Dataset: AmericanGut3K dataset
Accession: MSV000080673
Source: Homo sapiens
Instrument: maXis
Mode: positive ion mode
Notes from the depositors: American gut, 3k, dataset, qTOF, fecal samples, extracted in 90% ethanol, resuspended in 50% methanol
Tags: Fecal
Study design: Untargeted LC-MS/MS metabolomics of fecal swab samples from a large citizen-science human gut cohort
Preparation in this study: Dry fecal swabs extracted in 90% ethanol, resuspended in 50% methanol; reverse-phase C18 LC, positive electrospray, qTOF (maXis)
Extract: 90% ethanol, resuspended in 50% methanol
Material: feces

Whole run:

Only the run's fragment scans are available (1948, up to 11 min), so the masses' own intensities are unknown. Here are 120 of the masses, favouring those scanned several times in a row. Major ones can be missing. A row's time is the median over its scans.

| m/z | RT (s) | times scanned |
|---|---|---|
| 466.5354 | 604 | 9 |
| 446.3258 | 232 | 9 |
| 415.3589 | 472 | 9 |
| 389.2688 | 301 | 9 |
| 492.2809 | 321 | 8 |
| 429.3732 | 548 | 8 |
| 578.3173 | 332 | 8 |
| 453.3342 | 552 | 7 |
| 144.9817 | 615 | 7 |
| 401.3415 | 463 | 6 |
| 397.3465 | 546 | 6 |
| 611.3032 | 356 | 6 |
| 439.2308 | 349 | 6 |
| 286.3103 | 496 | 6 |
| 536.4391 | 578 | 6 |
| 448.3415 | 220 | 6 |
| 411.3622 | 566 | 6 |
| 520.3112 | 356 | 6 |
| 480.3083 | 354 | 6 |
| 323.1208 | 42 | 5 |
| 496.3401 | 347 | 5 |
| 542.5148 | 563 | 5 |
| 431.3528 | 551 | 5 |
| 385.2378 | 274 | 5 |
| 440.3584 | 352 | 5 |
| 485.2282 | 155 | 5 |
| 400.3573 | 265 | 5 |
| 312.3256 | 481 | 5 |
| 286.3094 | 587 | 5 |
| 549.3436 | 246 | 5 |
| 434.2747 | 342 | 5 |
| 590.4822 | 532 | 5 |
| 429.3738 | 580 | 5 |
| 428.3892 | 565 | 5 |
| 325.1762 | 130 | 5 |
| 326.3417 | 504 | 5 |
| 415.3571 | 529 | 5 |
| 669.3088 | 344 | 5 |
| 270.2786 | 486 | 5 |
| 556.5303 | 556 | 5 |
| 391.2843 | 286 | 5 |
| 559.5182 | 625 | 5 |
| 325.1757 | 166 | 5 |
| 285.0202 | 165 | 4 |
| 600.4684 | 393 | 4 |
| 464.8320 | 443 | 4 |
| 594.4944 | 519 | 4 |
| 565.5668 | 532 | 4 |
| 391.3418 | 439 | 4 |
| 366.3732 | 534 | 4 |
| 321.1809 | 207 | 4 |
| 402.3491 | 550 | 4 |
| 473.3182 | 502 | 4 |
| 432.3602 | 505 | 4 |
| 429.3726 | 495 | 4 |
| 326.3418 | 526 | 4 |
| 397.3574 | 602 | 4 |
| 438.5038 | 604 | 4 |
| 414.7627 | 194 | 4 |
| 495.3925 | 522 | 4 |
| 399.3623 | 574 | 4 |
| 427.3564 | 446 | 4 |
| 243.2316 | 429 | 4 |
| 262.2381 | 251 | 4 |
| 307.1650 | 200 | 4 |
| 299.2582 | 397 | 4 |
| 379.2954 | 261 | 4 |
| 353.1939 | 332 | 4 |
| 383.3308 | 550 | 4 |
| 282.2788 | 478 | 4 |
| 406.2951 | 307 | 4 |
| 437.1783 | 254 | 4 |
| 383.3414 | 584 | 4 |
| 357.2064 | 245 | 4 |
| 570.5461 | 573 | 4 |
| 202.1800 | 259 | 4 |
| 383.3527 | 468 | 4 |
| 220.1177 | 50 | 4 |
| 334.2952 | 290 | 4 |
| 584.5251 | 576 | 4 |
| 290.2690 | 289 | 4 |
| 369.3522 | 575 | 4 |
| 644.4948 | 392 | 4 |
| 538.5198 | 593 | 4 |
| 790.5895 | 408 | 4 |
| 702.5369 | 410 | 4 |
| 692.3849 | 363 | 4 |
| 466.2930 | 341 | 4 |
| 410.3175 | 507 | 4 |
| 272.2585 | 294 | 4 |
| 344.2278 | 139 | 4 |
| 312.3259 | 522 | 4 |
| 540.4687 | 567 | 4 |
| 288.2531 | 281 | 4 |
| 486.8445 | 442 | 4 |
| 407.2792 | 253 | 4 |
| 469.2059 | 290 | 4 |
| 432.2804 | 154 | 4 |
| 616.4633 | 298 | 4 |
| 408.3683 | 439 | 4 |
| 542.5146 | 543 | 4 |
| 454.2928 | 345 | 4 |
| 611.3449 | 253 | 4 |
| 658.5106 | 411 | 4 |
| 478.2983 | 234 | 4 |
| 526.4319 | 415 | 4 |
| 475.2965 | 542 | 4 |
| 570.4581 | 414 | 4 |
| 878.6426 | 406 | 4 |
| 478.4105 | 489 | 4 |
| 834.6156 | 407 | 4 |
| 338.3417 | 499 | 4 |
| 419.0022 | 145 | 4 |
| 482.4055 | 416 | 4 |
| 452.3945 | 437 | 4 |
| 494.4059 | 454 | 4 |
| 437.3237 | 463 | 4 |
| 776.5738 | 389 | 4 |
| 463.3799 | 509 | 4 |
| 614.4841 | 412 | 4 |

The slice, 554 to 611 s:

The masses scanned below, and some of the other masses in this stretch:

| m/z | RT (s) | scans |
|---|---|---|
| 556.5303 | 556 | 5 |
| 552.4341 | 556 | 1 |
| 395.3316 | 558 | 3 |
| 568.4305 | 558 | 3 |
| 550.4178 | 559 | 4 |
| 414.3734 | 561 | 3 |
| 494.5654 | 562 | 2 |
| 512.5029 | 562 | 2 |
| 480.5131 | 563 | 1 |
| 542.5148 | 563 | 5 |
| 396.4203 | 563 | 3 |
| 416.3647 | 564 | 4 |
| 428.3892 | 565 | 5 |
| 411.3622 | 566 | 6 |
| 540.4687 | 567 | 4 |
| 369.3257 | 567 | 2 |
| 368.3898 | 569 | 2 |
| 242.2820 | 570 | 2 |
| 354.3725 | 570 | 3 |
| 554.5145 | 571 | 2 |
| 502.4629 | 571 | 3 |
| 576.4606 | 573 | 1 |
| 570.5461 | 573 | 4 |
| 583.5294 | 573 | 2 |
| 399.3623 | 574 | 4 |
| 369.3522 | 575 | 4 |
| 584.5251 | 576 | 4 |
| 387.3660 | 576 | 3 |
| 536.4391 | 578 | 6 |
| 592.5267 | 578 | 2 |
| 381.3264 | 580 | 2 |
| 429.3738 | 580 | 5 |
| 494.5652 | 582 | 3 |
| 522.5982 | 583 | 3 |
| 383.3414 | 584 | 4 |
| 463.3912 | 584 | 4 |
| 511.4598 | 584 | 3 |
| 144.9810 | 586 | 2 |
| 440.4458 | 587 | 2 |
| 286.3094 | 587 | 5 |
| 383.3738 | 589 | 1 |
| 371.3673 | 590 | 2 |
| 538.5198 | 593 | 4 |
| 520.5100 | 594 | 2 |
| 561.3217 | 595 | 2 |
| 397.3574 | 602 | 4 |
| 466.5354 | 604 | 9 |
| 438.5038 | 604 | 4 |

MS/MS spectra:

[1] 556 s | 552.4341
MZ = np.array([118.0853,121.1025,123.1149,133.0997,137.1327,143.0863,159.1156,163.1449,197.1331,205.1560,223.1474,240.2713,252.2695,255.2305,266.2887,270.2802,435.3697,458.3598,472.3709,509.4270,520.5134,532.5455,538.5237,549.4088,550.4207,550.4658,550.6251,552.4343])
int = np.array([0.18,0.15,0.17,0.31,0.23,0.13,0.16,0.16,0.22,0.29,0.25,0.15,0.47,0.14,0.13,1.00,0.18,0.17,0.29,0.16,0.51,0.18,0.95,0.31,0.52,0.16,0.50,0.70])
Precursor loses HNCO to 509.4270. By mass alone: 137.1327 C10H17+, 118.0853 C5H12NO2+.

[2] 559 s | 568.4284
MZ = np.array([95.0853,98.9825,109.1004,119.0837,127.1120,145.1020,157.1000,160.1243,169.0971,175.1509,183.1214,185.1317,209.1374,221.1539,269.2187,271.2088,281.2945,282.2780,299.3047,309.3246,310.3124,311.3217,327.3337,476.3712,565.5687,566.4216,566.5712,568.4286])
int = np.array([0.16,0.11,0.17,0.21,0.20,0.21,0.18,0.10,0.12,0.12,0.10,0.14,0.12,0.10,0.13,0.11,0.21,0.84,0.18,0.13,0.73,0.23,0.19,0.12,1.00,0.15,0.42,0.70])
By mass alone: 127.1120 C8H15O+, 109.1004 C8H13+, 95.0853 C7H11+.

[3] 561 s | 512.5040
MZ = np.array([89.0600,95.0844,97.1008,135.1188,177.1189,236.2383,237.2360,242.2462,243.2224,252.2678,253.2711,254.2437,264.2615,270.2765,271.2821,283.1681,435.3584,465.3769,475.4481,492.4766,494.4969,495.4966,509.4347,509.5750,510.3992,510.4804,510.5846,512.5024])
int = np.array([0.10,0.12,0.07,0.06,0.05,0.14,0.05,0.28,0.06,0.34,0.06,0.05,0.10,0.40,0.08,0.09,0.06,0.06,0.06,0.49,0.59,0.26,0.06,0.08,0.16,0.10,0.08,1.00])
Ion formula C32H66NO3+; adduct and structure open.

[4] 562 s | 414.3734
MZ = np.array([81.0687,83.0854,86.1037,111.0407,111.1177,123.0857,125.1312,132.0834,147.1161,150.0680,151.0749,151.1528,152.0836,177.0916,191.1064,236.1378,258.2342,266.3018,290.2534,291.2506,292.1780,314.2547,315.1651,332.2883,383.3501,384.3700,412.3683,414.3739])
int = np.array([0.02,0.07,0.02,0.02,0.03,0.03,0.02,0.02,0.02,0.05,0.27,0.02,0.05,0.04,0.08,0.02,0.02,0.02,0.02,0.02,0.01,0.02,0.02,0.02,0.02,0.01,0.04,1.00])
Best ion formula, uncertain: C28H48NO+. This ion alone may not settle the call.

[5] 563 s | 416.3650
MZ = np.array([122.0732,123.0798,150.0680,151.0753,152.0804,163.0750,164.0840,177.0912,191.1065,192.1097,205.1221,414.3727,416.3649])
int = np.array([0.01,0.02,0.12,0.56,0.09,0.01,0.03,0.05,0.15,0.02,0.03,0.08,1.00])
Candidate ion formulas, none certain: C24H51NO2P+ 0.12.

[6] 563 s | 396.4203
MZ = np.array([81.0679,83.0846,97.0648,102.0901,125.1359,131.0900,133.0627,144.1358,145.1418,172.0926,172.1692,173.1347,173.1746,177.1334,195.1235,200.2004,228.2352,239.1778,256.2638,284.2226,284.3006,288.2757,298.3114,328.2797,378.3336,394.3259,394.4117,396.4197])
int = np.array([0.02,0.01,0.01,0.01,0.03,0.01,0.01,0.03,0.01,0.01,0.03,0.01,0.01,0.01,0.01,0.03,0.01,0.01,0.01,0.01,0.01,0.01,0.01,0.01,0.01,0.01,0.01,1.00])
Best ion formula, uncertain: C26H54NO+.

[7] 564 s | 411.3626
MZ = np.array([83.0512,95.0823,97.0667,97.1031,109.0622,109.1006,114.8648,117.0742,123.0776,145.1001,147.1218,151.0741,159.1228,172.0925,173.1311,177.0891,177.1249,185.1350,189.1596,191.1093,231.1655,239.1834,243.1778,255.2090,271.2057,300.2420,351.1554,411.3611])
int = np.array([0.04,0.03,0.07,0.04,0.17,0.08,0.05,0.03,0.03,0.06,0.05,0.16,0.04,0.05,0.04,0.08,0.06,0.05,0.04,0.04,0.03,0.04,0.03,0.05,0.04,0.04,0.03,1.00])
Best ion formula, uncertain: C29H47O+.

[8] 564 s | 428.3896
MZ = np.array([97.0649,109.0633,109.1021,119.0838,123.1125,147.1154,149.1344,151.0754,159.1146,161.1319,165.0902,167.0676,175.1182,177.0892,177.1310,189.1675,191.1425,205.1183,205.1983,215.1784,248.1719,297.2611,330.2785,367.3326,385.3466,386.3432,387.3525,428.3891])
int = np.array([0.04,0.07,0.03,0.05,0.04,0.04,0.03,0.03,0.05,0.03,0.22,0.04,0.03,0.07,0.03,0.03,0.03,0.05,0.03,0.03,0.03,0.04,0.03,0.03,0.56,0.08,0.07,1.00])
Best ion formula, uncertain: C29H50NO+. A better scan would help confirm this. Confidence 0.74.
Peak formulas, by exact mass: 428.3891: C29H50NO+ (precursor); 386.3432: C26H44NO+ (loss of C3H6); 385.3466: C27H45O+ (loss of C2H5N); 330.2785: C22H36NO+ (loss of C7H14); 215.1784: C16H23+; 191.1425: C13H19O+; 161.1319: C12H17+; 97.0649: C6H9O+
Chance of each structure for C29H49NO [M+H]+: CC(=O)NC1CCC2(C)C(=CCC3C2CCC2(C)C(C(C)CCCC(C)C)CCC32)C1, p=13%; CCC(C=CC(C)C1(N)CCC2C3CC=C4CC(O)CCC4(C)C3CCC21C)C(C)C, p=3%; CC(C)CCCC(C)C1CCC2C3CC=C4CC(CC(N)=O)CCC4(C)C3CCC12C, p=3%; something else, p=81%

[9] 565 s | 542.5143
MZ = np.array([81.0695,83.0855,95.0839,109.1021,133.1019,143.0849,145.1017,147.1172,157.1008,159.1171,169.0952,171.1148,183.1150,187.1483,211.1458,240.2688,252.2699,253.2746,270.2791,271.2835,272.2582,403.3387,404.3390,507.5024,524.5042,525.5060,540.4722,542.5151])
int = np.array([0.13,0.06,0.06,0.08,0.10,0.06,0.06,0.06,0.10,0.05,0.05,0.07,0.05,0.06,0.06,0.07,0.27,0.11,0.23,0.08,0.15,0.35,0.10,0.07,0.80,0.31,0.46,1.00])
C33H68NO4+; most likely C33H67NO4 as [M+H]+. No structure assigned. Confidence 0.99.
Peak formulas, by exact mass: 542.5151: C33H68NO4+ (precursor); 524.5042: C33H66NO3+ (loss of H2O); 272.2582: C16H34NO2+; 270.2791: C17H36NO+; 240.2688: C16H34N+; 187.1483: C14H19+; 159.1171: C12H15+; 157.1008: C12H13+; 147.1172: C11H15+; 145.1017: C11H13+; 143.0849: C11H11+; 133.1019: C10H13+; 83.0855: C6H11+; 81.0695: C6H9+

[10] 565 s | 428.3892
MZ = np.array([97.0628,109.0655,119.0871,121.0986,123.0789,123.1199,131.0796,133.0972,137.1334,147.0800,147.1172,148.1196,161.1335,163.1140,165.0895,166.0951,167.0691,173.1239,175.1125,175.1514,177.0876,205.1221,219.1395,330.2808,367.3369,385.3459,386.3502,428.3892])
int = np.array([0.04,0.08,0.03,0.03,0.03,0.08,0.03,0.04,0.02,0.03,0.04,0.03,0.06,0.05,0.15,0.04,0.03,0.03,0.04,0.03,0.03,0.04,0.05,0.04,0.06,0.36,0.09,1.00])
Best ion formula, uncertain: C29H50NO+.

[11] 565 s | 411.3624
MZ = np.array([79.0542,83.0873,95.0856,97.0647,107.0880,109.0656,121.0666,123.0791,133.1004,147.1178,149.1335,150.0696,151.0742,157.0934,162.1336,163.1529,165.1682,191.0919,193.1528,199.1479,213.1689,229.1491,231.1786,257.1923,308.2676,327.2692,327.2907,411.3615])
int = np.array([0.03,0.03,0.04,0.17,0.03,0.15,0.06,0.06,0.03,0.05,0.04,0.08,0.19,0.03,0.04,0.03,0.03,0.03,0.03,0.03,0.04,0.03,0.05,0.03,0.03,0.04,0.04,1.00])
Best ion formula, uncertain: C29H47O+. A better scan would help confirm this.

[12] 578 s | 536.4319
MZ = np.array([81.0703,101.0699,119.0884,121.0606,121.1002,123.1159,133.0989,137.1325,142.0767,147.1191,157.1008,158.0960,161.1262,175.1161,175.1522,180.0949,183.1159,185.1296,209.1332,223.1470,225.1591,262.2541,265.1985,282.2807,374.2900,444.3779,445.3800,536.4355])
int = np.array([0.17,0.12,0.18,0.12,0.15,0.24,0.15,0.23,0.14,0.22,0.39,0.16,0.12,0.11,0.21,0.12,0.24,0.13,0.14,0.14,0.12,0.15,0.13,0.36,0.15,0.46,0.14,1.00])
By mass alone: 158.0960 C11H12N+, 157.1008 C12H13+, 137.1325 C10H17+, 123.1159 C9H15+, 121.1002 C9H13+, 101.0699 C4H9N2O+, 81.0703 C6H9+.

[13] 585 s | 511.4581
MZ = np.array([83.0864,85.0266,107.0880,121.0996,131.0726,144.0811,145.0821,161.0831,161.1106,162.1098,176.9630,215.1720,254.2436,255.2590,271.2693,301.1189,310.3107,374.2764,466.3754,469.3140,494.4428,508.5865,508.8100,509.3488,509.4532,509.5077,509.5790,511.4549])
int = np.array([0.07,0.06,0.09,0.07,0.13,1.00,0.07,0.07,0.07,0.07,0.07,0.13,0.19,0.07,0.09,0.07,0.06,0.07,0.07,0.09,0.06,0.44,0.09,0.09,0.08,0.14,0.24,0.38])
Likely tryptamine-C24:0, CCCCCCCCCCCCCCCCCCCCCCCC(=O)NCCc1c[nH]c2ccccc12 or a close isomer (C34H58N2O, [M+H]+). A better scan would help confirm this. Confidence 0.74.
Peak formulas, by exact mass: 310.3107: C20H40NO+; 144.0811: C10H10N+; 131.0726: C9H9N+•

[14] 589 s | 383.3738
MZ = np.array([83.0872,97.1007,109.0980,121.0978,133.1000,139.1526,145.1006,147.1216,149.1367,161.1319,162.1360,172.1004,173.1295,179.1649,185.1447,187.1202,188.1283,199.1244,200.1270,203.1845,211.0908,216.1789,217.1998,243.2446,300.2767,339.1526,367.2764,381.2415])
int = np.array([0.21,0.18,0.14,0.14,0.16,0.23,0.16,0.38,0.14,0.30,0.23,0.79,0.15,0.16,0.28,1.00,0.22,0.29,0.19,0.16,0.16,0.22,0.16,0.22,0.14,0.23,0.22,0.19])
By mass alone: 161.1319 C12H17+, 145.1006 C11H13+, 97.1007 C7H13+.

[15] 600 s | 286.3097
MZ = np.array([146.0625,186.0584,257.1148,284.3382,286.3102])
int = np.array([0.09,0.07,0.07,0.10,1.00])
Best ion formula, uncertain: C18H40NO+.

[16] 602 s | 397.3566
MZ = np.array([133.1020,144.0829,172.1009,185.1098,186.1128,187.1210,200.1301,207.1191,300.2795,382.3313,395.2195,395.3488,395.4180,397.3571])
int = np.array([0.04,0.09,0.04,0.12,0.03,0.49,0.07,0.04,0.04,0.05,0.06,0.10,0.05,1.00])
Best ion formula, uncertain: C27H45N2+. A better scan would help confirm this.

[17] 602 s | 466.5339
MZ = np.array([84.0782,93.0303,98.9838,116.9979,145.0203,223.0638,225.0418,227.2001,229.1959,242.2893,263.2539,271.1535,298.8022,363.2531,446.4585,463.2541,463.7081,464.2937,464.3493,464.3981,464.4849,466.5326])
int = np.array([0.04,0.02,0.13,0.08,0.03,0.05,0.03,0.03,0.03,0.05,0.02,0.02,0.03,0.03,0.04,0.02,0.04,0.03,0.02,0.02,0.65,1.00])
Best ion formula, uncertain: C32H68N+. A better scan would help confirm this.

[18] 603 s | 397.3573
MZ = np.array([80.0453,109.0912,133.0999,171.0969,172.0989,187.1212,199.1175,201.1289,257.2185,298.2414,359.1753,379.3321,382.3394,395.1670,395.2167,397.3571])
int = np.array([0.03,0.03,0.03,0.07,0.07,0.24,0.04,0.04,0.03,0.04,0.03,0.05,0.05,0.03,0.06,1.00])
Best ion formula, uncertain: C27H45N2+.

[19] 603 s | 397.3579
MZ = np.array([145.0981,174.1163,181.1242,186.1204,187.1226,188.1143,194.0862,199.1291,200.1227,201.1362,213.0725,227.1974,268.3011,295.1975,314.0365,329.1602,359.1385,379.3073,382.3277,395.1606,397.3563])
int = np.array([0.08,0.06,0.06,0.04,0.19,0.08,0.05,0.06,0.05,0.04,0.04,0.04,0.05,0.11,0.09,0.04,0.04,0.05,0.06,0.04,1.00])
Best ion formula, uncertain: C27H45N2+. A better scan would help confirm this.

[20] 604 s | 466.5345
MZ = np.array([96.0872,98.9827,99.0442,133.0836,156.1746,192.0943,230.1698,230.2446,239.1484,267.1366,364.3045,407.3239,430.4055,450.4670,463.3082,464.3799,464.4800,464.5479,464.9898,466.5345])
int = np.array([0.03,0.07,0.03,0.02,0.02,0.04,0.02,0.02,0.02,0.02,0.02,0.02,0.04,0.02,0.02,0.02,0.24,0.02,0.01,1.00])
Best ion formula, uncertain: C32H68N+. A better scan would help confirm this.

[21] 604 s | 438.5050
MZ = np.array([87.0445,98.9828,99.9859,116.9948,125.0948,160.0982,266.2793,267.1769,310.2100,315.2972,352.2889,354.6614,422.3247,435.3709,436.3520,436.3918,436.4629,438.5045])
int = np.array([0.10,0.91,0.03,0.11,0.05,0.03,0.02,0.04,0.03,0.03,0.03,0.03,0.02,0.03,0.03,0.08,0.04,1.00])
Likely inorganic or metal-containing ion. A better scan would help confirm this. Confidence 0.76.

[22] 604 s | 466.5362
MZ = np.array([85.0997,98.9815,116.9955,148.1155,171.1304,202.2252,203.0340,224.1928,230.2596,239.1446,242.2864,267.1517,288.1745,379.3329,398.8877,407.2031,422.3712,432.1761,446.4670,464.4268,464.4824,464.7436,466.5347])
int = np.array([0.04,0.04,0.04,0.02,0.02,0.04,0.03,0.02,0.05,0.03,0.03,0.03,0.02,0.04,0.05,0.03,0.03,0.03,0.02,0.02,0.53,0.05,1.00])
Best ion formula, uncertain: C32H68N+. A better scan would help confirm this.

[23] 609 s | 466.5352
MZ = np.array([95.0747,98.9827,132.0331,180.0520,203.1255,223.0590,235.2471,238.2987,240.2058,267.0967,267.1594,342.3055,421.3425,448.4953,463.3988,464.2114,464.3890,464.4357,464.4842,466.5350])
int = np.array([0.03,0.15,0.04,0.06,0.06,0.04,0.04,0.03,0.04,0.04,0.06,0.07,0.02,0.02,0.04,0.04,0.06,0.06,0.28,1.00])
Best ion formula, uncertain: C32H68N+. A better scan would help confirm this.

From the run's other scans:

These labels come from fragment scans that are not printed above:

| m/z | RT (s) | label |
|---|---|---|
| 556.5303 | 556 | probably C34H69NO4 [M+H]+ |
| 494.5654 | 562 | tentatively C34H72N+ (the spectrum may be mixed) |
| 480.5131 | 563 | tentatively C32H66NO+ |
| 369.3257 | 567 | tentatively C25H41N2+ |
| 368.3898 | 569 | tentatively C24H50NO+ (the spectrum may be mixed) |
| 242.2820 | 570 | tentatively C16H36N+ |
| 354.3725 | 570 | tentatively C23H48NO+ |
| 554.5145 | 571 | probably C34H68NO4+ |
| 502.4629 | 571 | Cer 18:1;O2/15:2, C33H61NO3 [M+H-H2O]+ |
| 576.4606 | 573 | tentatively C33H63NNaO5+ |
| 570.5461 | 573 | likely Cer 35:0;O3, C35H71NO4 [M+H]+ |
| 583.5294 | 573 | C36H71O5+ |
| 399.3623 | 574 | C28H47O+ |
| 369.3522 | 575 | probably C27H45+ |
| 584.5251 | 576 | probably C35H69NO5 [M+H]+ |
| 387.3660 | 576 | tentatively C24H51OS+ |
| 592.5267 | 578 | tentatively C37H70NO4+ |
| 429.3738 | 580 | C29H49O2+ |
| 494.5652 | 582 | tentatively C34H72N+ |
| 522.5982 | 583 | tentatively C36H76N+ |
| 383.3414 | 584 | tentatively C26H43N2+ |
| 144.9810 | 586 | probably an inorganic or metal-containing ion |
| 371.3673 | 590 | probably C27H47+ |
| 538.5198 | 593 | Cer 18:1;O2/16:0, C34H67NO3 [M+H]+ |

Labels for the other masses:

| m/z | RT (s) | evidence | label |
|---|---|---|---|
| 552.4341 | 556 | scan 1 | no label |
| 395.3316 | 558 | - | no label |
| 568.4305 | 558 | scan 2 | no label |
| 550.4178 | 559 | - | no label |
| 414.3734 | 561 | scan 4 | tentatively C28H48NO+ |
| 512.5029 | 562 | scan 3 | probably C32H66NO3+ |
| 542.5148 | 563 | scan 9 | probably C33H67NO4 [M+H]+ |
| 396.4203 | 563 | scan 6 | tentatively C26H54NO+ |
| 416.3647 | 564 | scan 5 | no label |
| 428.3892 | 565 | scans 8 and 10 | tentatively C29H50NO+ |
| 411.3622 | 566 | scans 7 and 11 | tentatively C29H47O+ |
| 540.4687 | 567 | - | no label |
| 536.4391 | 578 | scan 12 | no label |
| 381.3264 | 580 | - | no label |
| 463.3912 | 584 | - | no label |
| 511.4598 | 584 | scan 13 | likely tryptamine-C24:0 or an isomer, C34H58N2O [M+H]+ |
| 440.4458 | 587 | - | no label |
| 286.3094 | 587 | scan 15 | tentatively C18H40NO+ |
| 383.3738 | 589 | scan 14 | no label |
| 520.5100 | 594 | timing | probably [M+H-H2O]+ of the molecule that gives 538.5198 (Cer 18:1;O2/16:0) |
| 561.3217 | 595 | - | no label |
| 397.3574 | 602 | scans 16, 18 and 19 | tentatively C27H45N2+ |
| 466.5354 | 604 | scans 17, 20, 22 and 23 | tentatively C32H68N+ |
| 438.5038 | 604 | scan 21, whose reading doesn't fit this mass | no label |

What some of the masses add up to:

- At 593 s, 2 masses probably come from one molecule, Cer 18:1;O2/16:0 (C34H67NO3): 538.5198 [M+H]+ and 520.5100 [M+H-H2O]+.